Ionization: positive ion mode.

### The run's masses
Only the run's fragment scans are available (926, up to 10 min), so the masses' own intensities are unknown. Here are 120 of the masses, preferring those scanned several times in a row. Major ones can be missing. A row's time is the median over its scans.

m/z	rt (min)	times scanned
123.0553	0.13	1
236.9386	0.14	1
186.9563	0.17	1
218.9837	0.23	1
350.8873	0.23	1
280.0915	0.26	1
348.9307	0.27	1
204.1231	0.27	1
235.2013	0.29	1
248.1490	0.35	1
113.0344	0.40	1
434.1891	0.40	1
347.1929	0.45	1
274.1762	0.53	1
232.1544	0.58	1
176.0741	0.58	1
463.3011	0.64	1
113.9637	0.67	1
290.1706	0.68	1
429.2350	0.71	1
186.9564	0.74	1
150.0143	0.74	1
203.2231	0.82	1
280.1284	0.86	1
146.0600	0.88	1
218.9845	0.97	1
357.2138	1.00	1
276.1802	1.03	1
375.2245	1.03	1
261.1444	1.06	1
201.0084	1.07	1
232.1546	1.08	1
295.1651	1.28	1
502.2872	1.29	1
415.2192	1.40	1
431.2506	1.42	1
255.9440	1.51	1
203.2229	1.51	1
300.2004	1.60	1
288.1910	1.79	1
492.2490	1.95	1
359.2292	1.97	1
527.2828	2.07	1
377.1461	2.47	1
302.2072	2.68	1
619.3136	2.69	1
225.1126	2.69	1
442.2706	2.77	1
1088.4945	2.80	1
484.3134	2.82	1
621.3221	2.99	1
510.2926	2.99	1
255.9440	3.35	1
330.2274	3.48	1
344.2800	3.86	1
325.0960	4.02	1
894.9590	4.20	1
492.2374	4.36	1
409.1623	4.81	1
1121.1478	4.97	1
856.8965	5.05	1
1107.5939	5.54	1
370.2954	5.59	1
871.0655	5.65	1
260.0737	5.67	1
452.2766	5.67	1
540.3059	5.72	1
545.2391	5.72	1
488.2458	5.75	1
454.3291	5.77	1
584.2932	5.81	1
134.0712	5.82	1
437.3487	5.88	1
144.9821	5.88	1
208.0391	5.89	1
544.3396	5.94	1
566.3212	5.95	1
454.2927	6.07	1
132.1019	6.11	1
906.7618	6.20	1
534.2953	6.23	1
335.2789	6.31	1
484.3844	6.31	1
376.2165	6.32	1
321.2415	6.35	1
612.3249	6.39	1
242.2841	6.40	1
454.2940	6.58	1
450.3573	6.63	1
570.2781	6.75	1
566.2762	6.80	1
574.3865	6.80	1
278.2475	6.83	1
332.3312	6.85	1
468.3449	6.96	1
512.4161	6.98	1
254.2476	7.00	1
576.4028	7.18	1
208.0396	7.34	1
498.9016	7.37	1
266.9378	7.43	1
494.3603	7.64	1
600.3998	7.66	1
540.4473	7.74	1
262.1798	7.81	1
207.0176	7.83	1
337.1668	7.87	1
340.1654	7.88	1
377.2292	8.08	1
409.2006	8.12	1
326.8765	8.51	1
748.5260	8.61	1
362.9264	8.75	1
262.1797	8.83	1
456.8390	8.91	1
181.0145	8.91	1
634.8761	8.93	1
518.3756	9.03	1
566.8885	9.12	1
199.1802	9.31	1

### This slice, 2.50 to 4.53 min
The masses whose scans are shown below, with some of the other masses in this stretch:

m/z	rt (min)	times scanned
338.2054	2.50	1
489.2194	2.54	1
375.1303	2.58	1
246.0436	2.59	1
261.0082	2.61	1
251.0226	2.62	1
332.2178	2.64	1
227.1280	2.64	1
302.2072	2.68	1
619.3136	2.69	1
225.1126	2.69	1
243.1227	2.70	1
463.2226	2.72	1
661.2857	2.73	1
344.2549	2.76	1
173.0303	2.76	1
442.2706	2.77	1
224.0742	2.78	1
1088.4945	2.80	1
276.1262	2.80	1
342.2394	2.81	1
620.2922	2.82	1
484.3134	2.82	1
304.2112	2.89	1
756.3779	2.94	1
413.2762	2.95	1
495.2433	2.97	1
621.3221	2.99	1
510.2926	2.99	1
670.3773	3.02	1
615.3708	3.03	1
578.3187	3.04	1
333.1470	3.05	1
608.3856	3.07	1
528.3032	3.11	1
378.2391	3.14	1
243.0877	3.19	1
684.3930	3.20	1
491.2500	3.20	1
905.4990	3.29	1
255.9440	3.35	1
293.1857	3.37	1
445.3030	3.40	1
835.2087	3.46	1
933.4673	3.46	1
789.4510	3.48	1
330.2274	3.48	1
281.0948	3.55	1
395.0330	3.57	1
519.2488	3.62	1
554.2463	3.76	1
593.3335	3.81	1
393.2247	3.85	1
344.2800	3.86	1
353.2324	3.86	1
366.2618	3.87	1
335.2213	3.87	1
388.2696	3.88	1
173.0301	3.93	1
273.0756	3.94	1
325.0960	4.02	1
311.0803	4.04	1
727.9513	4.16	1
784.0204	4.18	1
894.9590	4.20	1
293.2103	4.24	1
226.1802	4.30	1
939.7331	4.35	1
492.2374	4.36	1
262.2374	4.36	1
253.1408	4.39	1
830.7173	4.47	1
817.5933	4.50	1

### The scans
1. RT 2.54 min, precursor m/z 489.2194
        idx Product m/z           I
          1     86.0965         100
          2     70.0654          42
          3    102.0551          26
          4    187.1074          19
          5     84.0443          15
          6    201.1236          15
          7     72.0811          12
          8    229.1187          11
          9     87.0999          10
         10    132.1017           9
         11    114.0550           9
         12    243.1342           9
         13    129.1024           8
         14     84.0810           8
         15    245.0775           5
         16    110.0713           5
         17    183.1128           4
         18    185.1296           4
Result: Small ions: 132.1017 C6H14NO2+, 129.1024 C6H13N2O+, 114.0550 C5H8NO2+, 102.0551 C4H8NO2+, 86.0965 C5H12N+, 84.0810 C5H10N+, 84.0443 C4H6NO+, 72.0811 C4H10N+, 70.0654 C4H8N+. Tentative formulas, best first: C20H33N4O10+ 0.25. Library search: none.

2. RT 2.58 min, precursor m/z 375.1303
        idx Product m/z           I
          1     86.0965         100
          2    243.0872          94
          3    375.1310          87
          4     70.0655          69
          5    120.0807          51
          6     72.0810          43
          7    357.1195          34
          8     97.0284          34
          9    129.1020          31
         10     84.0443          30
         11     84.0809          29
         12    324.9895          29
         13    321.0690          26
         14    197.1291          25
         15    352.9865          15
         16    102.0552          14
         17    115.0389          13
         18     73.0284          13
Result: Ion C17H19N4O6+, likely [M+H]+ of C17H18N4O6; structure open. (p = 0.87). Class: Pteridines and derivatives. A better scan would help confirm this.
Peak assignments: 375.1310 precursor; 357.1195 C17H17N4O5+ (H2O lost); 243.0872 C12H11N4O2+ (C5H8O4 lost); 129.1020 C6H13N2O+; 120.0807 C8H10N+; 115.0389 C5H7O3+; 102.0552 C4H8NO2+; 97.0284 C5H5O2+; 86.0965 C5H12N+; 84.0809 C5H10N+; 84.0443 C4H6NO+; 73.0284 C3H5O2+; 72.0810 C4H10N+; 70.0655 C4H8N+

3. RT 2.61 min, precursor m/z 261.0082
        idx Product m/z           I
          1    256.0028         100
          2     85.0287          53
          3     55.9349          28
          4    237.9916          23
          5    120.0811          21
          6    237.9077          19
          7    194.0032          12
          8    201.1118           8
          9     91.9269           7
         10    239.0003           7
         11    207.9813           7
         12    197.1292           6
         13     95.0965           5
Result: Small ions: 85.0287 C4H5O2+. No confident formula. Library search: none.

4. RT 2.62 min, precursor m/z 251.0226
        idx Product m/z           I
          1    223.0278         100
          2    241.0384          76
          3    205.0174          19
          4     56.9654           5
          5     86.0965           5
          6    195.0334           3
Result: Reads as metal adduct ion. (p = 0.85)

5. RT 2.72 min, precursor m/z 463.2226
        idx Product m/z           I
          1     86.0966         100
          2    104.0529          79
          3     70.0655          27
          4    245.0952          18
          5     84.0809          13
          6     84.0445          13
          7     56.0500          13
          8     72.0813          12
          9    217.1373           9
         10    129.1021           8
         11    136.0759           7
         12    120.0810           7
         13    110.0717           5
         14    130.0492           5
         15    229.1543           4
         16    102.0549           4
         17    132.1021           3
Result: Ion formula C19H35N4O7S+; adduct and structure open. (p = 0.92).
Peak assignments: 217.1373 C10H21N2OS+; 136.0759 C8H10NO+; 130.0492 C5H8NO3+; 129.1021 C6H13N2O+; 120.0810 C8H10N+; 110.0717 C5H8N3+; 104.0529 C4H10NS+; 86.0966 C5H12N+; 84.0809 C5H10N+; 84.0445 C4H6NO+; 72.0813 C4H10N+; 70.0655 C4H8N+; 56.0500 C3H6N+

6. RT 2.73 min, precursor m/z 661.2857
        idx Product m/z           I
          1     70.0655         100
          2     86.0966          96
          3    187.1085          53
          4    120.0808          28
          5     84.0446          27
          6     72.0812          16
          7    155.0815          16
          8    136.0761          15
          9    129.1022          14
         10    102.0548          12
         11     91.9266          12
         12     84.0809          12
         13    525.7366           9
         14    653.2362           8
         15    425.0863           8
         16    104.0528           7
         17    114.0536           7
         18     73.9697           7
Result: Small ions: 155.0815 C7H11N2O2+, 136.0761 C8H10NO+, 129.1022 C6H13N2O+, 120.0808 C8H10N+, 102.0548 C4H8NO2+, 86.0966 C5H12N+, 84.0809 C5H10N+, 84.0446 C4H6NO+, 72.0812 C4H10N+, 70.0655 C4H8N+. No confident formula. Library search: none.

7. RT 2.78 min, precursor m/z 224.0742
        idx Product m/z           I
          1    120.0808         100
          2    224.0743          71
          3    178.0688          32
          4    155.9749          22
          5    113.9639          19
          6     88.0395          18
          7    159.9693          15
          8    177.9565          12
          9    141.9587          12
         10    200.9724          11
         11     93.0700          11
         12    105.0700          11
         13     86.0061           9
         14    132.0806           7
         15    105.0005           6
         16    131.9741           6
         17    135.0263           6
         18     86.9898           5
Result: Ion C11H14NO2S+, likely [M+H]+ of C11H13NO2S; structure open. (p = 0.95). Class: Carboxylic acids and derivatives.
Chance of each structure for C11H13NO2S [M+H]+: 2-(4-methylphenyl)-1,3-thiazolidine-4-carboxylic acid, Cc1ccc(C2NC(C(=O)O)CS2)cc1 40%; 2-(2-methylphenyl)-1,3-thiazolidine-4-carboxylic acid, Cc1ccccc1C1NC(C(=O)O)CS1 5%; 2-(3-methylphenyl)-1,3-thiazolidine-4-carboxylic acid, Cc1cccc(C2NC(C(=O)O)CS2)c1 5%; not listed 50%
Peak assignments: 224.0743 precursor; 178.0688 C10H12NS+ (CH2O2 lost); 135.0263 C8H7S+ (C3H7NO2 lost); 132.0806 C9H10N+ (C2H4O2S lost); 120.0808 C8H10N+ (C3H4O2S lost); 113.9639 C3NO2S+ (C8H14 lost); 105.0700 C8H9+ (C3H5NO2S lost); 105.0005 C3H5O2S+ (C8H9N lost); 93.0700 C7H9+ (C4H5NO2S lost); 88.0395 C3H6NO2+ (C8H8S lost); 86.9898 C3H3OS+ (C8H11NO lost); 86.0061 C3H4NS+ (C8H10O2 lost)

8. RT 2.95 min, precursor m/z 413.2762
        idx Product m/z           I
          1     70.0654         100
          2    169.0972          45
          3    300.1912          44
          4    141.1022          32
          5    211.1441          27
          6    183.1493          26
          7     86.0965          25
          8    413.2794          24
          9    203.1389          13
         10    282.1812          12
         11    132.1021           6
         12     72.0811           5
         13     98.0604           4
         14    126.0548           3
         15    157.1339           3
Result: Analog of diprotin A (CCC(C)C(N)C(=O)N1CCCC1C(=O)NC(C(=O)O)C(C)CC); mass difference +71.0371, +C3H5NO. Likely C20H36N4O5, observed as [M+H]+. The scaffold is a hypothesis.
Peak assignments: 413.2794 precursor; 300.1912 C14H26N3O4+ (C6H11NO lost); 282.1812 C14H24N3O3+ (C6H13NO2 lost); 211.1441 C11H19N2O2+; 203.1389 C9H19N2O3+; 183.1493 C10H19N2O+; 169.0972 C8H13N2O2+; 157.1339 C8H17N2O+; 141.1022 C7H13N2O+; 132.1021 C6H14NO2+; 126.0548 C6H8NO2+; 98.0604 C5H8NO+; 86.0965 C5H12N+; 72.0811 C4H10N+; 70.0654 C4H8N+

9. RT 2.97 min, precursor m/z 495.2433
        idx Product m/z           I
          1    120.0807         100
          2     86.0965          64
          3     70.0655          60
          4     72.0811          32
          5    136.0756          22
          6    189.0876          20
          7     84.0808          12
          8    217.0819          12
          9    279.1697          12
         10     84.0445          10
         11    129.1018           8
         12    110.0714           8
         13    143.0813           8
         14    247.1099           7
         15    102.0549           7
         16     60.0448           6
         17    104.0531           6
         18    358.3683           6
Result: Ion formula probably C23H35N4O8+. (p = 0.56).
Peak assignments: 279.1697 C15H23N2O3+; 217.0819 C8H13N2O5+; 189.0876 C7H13N2O4+; 143.0813 C6H11N2O2+; 136.0756 C8H10NO+; 129.1018 C6H13N2O+; 120.0807 C8H10N+; 110.0714 C5H8N3+; 102.0549 C4H8NO2+; 86.0965 C5H12N+; 84.0808 C5H10N+; 84.0445 C4H6NO+; 72.0811 C4H10N+; 70.0655 C4H8N+; 60.0448 C2H6NO+

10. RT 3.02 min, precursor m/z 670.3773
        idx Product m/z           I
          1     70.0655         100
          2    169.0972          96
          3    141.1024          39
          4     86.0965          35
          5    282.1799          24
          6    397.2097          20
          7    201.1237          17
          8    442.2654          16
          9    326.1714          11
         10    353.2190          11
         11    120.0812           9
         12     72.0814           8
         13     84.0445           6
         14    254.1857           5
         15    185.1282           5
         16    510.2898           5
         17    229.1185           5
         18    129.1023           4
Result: Ion C30H52N7O10+, likely [M+H]+ of C30H51N7O10; structure open. (p = 0.95).
Peak assignments: 353.2190 C17H29N4O4+; 282.1799 C12H22N6O2+•; 254.1857 C13H24N3O2+; 229.1185 C10H17N2O4+; 201.1237 C9H17N2O3+; 185.1282 C9H17N2O2+; 169.0972 C8H13N2O2+; 141.1024 C7H13N2O+; 129.1023 C6H13N2O+; 120.0812 C8H10N+; 86.0965 C5H12N+; 84.0445 C4H6NO+; 72.0814 C4H10N+; 70.0655 C4H8N+

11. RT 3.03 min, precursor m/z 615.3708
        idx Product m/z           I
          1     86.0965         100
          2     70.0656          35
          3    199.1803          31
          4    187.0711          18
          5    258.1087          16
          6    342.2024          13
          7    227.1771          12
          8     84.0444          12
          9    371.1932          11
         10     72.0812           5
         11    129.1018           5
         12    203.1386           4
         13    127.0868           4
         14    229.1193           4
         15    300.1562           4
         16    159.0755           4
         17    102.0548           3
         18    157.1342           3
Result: Ion formula probably C28H51N6O9+. (p = 0.52).
Peak assignments: 371.1932 C16H27N4O6+; 342.2024 C16H28N3O5+; 258.1087 C10H16N3O5+; 199.1803 C11H23N2O+; 187.0711 C7H11N2O4+; 129.1018 C6H13N2O+; 86.0965 C5H12N+; 84.0444 C4H6NO+; 72.0812 C4H10N+; 70.0656 C4H8N+

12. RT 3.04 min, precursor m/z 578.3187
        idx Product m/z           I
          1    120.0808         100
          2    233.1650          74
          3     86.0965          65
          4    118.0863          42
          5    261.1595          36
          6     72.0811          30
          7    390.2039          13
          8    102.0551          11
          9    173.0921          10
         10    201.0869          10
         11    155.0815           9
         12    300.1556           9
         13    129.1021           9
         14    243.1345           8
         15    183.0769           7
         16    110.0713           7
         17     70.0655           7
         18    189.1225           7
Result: Ion C28H44N5O8+, likely [M+H]+ of C28H43N5O8; structure open. (p = 0.96). Class: Carboxylic acids and derivatives.
Chance of each structure for C28H43N5O8 [M+H]+: CC(C)CC(NC(=O)C(N)Cc1ccccc1)C(=O)NC(CCC(=O)O)C(=O)NC(C)C(=O)NC(C(=O)O)C(C)C (in silico) 16%; not listed 84%
Peak assignments: 300.1556 C13H22N3O5+; 261.1595 C15H21N2O2+; 243.1345 C11H19N2O4+; 233.1650 C14H21N2O+; 201.0869 C8H13N2O4+; 183.0769 C8H11N2O3+; 173.0921 C7H13N2O3+; 155.0815 C7H11N2O2+; 129.1021 C6H13N2O+; 120.0808 C8H10N+; 118.0863 C5H12NO2+; 110.0713 C5H8N3+; 102.0551 C4H8NO2+; 86.0965 C5H12N+; 72.0811 C4H10N+; 70.0655 C4H8N+

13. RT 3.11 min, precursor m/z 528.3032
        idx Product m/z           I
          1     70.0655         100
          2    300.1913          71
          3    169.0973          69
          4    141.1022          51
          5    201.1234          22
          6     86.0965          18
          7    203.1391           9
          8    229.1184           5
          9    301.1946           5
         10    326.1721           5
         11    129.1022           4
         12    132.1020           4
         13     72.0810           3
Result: Ion C24H42N5O8+, likely [M+H]+ of C24H41N5O8; structure open. (p = 0.87). Class: Polypeptides.
Peak assignments: 326.1721 C15H24N3O5+; 300.1913 C14H26N3O4+; 229.1184 C10H17N2O4+; 203.1391 C9H19N2O3+; 201.1234 C9H17N2O3+; 169.0973 C8H13N2O2+; 141.1022 C7H13N2O+; 86.0965 C5H12N+; 70.0655 C4H8N+

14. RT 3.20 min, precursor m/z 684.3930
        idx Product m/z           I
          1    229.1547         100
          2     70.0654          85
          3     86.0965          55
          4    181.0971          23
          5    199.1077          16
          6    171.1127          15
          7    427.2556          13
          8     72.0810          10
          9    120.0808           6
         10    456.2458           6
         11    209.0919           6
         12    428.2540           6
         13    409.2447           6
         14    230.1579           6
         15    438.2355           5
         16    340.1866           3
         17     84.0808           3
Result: Ion C31H54N7O10+, likely [M+H]+ of C31H53N7O10; structure open. A better scan would help confirm this. (p = 0.90).
Peak assignments: 456.2458 C20H34N5O7+; 438.2355 C20H32N5O6+; 428.2540 C24H34N3O4+; 229.1547 C11H21N2O3+; 209.0919 C10H13N2O3+; 199.1077 C9H15N2O3+; 181.0971 C9H13N2O2+; 171.1127 C8H15N2O2+; 120.0808 C8H10N+; 86.0965 C5H12N+; 72.0810 C4H10N+; 70.0654 C4H8N+

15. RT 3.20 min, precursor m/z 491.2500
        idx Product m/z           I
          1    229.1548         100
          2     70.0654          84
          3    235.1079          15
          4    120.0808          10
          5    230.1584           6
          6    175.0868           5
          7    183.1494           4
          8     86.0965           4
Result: Ion formula C24H35N4O7+; adduct and structure open. (p = 1.00).
Peak assignments: 235.1079 C12H15N2O3+; 229.1548 C11H21N2O3+; 183.1494 C10H19N2O+; 175.0868 C10H11N2O+; 120.0808 C8H10N+; 86.0965 C5H12N+; 70.0654 C4H8N+

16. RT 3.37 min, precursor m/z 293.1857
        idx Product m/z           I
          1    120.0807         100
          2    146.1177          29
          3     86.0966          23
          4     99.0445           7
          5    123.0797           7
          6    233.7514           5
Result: Ion C16H25N2O3+, likely [M+H]+ of C16H24N2O3; structure open. (p = 0.98). Class: Carboxylic acids and derivatives.
Chance of each structure for C16H24N2O3 [M+H]+: COC(=O)C(CC(C)C)NC(=O)C(N)Cc1ccccc1 46%; COC(=O)C(Cc1ccccc1)NC(=O)C(N)CC(C)C 7%; CCC(C)C(NC(=O)C(N)Cc1ccccc1)C(=O)OC (in silico) 3%; not listed 44%
Peak assignments: 146.1177 C7H16NO2+ (C9H9NO lost); 123.0797 C8H11O+ (C8H14N2O2 lost); 120.0807 C8H10N+ (C8H15NO3 lost); 99.0445 C5H7O2+ (C11H18N2O lost); 86.0966 C5H12N+

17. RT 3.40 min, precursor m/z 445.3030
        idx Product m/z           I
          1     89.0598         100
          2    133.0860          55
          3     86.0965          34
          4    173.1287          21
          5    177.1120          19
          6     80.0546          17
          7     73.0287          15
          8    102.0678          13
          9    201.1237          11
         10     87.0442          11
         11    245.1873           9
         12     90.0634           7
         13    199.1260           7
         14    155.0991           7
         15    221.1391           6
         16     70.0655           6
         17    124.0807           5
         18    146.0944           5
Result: Ion formula probably C21H41N4O6+. A better scan would help confirm this. (p = 0.71).
Peak assignments: 201.1237 C9H17N2O3+; 173.1287 C8H17N2O2+; 87.0442 C4H7O2+; 86.0965 C5H12N+; 73.0287 C3H5O2+; 70.0655 C4H8N+

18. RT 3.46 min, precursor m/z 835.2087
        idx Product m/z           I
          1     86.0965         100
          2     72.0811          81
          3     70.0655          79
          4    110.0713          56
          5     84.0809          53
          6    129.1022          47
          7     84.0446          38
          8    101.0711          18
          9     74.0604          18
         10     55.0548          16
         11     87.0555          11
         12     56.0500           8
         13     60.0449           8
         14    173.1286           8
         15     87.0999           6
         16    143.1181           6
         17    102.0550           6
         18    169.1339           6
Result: Small ions: 173.1286 C8H17N2O2+, 169.1339 C9H17N2O+, 143.1181 C7H15N2O+, 129.1022 C6H13N2O+, 110.0713 C5H8N3+, 102.0550 C4H8NO2+, 101.0711 C4H9N2O+, 87.0555 C3H7N2O+, 86.0965 C5H12N+, 84.0809 C5H10N+, 84.0446 C4H6NO+, 74.0604 C3H8NO+, 72.0811 C4H10N+, 70.0655 C4H8N+, 60.0449 C2H6NO+, 56.0500 C3H6N+, 55.0548 C4H7+. No confident formula. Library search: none.

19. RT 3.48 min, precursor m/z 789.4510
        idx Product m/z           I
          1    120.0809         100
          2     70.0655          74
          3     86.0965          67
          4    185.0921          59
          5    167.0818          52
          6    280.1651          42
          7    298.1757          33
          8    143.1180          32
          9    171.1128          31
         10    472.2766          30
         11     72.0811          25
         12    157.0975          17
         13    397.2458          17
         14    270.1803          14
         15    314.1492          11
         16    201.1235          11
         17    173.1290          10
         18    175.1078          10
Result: Ion C38H61N8O10+, likely [M+H]+ of C38H60N8O10; structure open. (p = 0.95). Class: Polypeptides.
Peak assignments: 472.2766 C21H38N5O7+; 314.1492 C17H20N3O3+; 298.1757 C14H24N3O4+; 280.1651 C14H22N3O3+; 201.1235 C9H17N2O3+; 185.0921 C8H13N2O3+; 175.1078 C7H15N2O3+; 173.1290 C8H17N2O2+; 171.1128 C8H15N2O2+; 167.0818 C8H11N2O2+; 157.0975 C7H13N2O2+; 143.1180 C7H15N2O+; 120.0809 C8H10N+; 86.0965 C5H12N+; 72.0811 C4H10N+; 70.0655 C4H8N+

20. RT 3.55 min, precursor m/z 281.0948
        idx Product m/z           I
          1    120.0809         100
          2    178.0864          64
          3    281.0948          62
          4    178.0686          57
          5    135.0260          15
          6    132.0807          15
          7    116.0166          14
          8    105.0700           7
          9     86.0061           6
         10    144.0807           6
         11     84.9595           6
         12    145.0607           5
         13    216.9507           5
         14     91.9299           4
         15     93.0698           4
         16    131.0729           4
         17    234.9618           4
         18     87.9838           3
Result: Tentative formulas, best first: C13H17N2O3S+ 0.56. The first would be C13H16N2O3S as [M+H]+. Assuming C13H17N2O3S+: fragments: 178.0864 C10H12NO2+, 178.0686 C10H12NS+, 145.0607 C5H9N2O3+, 144.0807 C10H10N+, 135.0260 C8H7S+, 132.0807 C9H10N+, 120.0809 C8H10N+, 116.0166 C4H6NOS+, 105.0700 C8H9+, 93.0698 C7H9+, 86.0061 C3H4NS+. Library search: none.

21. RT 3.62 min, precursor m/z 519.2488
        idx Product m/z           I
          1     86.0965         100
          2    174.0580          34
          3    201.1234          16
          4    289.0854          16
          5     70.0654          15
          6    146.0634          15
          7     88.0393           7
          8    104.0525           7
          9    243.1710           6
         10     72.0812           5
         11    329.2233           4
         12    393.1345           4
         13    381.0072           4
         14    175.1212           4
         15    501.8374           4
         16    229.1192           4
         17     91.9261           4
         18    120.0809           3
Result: Small ions: 88.0393 C3H6NO2+, 86.0965 C5H12N+, 72.0812 C4H10N+, 70.0654 C4H8N+. No confident formula. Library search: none.

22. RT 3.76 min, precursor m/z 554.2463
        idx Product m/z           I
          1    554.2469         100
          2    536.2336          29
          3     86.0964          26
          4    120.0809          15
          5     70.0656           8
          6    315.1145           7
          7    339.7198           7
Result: Precursor ion composition C34H37NO4P+; no structure assigned.
Peak assignments: 554.2469 precursor; 536.2336 C34H35NO3P+ (H2O lost); 315.1145 C18H20O3P+; 120.0809 C8H10N+; 86.0964 C5H12N+; 70.0656 C4H8N+

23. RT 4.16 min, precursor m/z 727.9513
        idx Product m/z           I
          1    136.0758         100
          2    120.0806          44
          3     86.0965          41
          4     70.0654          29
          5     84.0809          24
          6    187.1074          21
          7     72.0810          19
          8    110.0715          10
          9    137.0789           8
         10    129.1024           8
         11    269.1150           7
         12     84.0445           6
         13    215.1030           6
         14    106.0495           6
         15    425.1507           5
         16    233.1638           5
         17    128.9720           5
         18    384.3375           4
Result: Small ions: 136.0758 C8H10NO+, 129.1024 C6H13N2O+, 120.0806 C8H10N+, 110.0715 C5H8N3+, 106.0495 C3H8NO3+, 86.0965 C5H12N+, 84.0809 C5H10N+, 84.0445 C4H6NO+, 72.0810 C4H10N+, 70.0654 C4H8N+. No confident formula. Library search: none.

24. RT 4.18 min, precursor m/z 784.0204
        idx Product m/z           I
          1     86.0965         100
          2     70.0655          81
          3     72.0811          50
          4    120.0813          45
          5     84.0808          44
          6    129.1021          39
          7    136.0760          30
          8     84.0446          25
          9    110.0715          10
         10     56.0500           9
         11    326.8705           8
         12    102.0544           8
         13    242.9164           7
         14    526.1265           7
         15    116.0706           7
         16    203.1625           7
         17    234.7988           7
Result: Small ions: 136.0760 C8H10NO+, 129.1021 C6H13N2O+, 120.0813 C8H10N+, 116.0706 C5H10NO2+, 110.0715 C5H8N3+, 86.0965 C5H12N+, 84.0808 C5H10N+, 84.0446 C4H6NO+, 72.0811 C4H10N+, 70.0655 C4H8N+, 56.0500 C3H6N+. No confident formula. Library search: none.

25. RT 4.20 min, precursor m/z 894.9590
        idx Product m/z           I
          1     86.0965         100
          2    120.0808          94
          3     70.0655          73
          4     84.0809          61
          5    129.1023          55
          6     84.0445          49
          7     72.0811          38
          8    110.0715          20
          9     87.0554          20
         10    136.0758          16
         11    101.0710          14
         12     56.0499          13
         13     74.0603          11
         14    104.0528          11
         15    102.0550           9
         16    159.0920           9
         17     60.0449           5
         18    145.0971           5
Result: Small ions: 159.0920 C10H11N2+, 136.0758 C8H10NO+, 129.1023 C6H13N2O+, 120.0808 C8H10N+, 110.0715 C5H8N3+, 102.0550 C4H8NO2+, 101.0710 C4H9N2O+, 87.0554 C3H7N2O+, 86.0965 C5H12N+, 84.0809 C5H10N+, 84.0445 C4H6NO+, 74.0603 C3H8NO+, 72.0811 C4H10N+, 70.0655 C4H8N+, 56.0499 C3H6N+. No confident formula. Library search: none.

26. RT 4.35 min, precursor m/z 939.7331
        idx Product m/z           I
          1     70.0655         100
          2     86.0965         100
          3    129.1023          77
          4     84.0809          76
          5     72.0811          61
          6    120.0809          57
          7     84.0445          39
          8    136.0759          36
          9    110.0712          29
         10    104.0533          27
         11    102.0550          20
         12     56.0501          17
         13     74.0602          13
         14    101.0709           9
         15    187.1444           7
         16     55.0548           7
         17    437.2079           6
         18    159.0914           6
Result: Small ions: 159.0914 C10H11N2+, 136.0759 C8H10NO+, 129.1023 C6H13N2O+, 120.0809 C8H10N+, 110.0712 C5H8N3+, 102.0550 C4H8NO2+, 101.0709 C4H9N2O+, 86.0965 C5H12N+, 84.0809 C5H10N+, 84.0445 C4H6NO+, 74.0602 C3H8NO+, 72.0811 C4H10N+, 70.0655 C4H8N+, 56.0501 C3H6N+, 55.0548 C4H7+. No confident formula. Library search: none.

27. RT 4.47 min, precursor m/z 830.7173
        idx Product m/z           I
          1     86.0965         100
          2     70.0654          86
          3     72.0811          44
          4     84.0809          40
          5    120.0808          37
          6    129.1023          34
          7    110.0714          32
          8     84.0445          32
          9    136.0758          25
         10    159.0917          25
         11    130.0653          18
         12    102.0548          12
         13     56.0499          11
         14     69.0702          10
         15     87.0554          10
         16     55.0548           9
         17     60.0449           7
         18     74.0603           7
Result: Small ions: 159.0917 C10H11N2+, 136.0758 C8H10NO+, 130.0653 C9H8N+, 129.1023 C6H13N2O+, 120.0808 C8H10N+, 110.0714 C5H8N3+, 102.0548 C4H8NO2+, 87.0554 C3H7N2O+, 86.0965 C5H12N+, 84.0809 C5H10N+, 84.0445 C4H6NO+, 74.0603 C3H8NO+, 72.0811 C4H10N+, 70.0654 C4H8N+, 69.0702 C5H9+, 60.0449 C2H6NO+, 56.0499 C3H6N+, 55.0548 C4H7+. No confident formula. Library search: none.

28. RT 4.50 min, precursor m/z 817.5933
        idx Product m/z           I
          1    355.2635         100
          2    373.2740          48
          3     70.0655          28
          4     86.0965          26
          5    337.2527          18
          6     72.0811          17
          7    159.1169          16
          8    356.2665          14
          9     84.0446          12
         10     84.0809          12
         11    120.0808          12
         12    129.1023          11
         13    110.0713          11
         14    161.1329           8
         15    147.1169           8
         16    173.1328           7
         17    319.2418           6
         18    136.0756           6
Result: Small ions: 173.1328 C13H17+, 161.1329 C12H17+, 159.1169 C12H15+, 147.1169 C11H15+, 136.0756 C8H10NO+, 129.1023 C6H13N2O+, 120.0808 C8H10N+, 110.0713 C5H8N3+, 86.0965 C5H12N+, 84.0809 C5H10N+, 84.0446 C4H6NO+, 72.0811 C4H10N+, 70.0655 C4H8N+. No confident formula. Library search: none.

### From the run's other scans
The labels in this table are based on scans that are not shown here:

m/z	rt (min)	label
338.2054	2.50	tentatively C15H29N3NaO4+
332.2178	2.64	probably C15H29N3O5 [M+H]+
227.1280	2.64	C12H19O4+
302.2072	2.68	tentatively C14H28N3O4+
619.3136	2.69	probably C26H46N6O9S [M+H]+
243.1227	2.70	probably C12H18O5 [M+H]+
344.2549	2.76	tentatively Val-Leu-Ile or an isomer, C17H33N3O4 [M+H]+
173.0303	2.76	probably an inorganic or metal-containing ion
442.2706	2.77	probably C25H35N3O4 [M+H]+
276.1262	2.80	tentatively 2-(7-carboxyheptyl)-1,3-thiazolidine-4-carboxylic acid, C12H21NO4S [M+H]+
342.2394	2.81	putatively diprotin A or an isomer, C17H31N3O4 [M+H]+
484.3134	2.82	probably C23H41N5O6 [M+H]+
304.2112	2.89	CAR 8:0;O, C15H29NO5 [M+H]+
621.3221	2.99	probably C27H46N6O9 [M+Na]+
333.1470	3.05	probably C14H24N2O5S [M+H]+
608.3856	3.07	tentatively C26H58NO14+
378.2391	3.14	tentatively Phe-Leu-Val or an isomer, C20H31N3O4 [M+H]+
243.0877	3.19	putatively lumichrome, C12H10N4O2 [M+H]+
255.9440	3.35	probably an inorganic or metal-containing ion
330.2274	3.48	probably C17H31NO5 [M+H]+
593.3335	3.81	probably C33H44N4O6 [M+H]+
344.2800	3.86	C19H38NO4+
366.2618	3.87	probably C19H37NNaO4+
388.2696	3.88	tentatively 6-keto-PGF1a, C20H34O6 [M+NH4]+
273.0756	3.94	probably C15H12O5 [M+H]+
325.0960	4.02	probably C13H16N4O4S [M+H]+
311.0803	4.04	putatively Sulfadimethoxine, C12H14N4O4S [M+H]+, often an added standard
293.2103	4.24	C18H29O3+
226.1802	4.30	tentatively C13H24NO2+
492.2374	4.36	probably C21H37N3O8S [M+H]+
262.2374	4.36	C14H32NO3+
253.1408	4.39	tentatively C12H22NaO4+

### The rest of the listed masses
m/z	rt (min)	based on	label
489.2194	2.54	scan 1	unknown
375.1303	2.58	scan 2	probably C17H18N4O6 [M+H]+
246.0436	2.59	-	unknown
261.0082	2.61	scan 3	unknown
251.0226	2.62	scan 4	probably a metal adduct ion
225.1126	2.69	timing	probably [M+H-H2O]+ of the molecule that gives 243.1227 (C12H18O5)
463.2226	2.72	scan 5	C19H35N4O7S+
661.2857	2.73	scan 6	unknown
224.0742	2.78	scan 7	probably C11H13NO2S [M+H]+
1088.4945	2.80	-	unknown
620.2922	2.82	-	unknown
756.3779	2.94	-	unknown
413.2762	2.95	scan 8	probably C20H36N4O5 [M+H]+
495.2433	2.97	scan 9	tentatively C23H35N4O8+
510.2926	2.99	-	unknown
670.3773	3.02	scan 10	probably C30H51N7O10 [M+H]+
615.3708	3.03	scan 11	tentatively C28H51N6O9+
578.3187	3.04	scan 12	probably C28H43N5O8 [M+H]+
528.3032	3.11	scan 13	probably C24H41N5O8 [M+H]+
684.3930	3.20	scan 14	probably C31H53N7O10 [M+H]+
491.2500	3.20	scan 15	C24H35N4O7+
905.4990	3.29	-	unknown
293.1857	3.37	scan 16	probably C16H24N2O3 [M+H]+
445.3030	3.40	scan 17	tentatively C21H41N4O6+
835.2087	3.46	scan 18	unknown
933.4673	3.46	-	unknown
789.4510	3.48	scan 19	probably C38H60N8O10 [M+H]+
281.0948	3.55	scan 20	unknown
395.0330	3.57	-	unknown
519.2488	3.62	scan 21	unknown
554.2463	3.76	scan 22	C34H37NO4P+
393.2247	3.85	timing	probably [M+Na]+ of the molecule that gives 388.2696 (tentatively 6-keto-PGF1a)
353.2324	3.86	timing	probably [M+H-H2O]+ of the molecule that gives 388.2696 (tentatively 6-keto-PGF1a)
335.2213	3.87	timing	probably [M+H-2H2O]+ of the molecule that gives 388.2696 (tentatively 6-keto-PGF1a)
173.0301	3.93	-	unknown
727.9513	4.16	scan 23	unknown
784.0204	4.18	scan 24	unknown
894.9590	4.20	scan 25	unknown
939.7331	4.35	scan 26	unknown
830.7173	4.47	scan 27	unknown
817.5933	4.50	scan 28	unknown

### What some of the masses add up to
- At 2.70 min, 2 masses probably come from one molecule, C12H18O5: 243.1227 [M+H]+ and 225.1126 [M+H-H2O]+.
- At 3.88 min, 4 masses probably come from one molecule, tentatively 6-keto-PGF1a (C20H34O6): 388.2696 [M+NH4]+, 393.2247 [M+Na]+, 353.2324 [M+H-H2O]+ and 335.2213 [M+H-2H2O]+.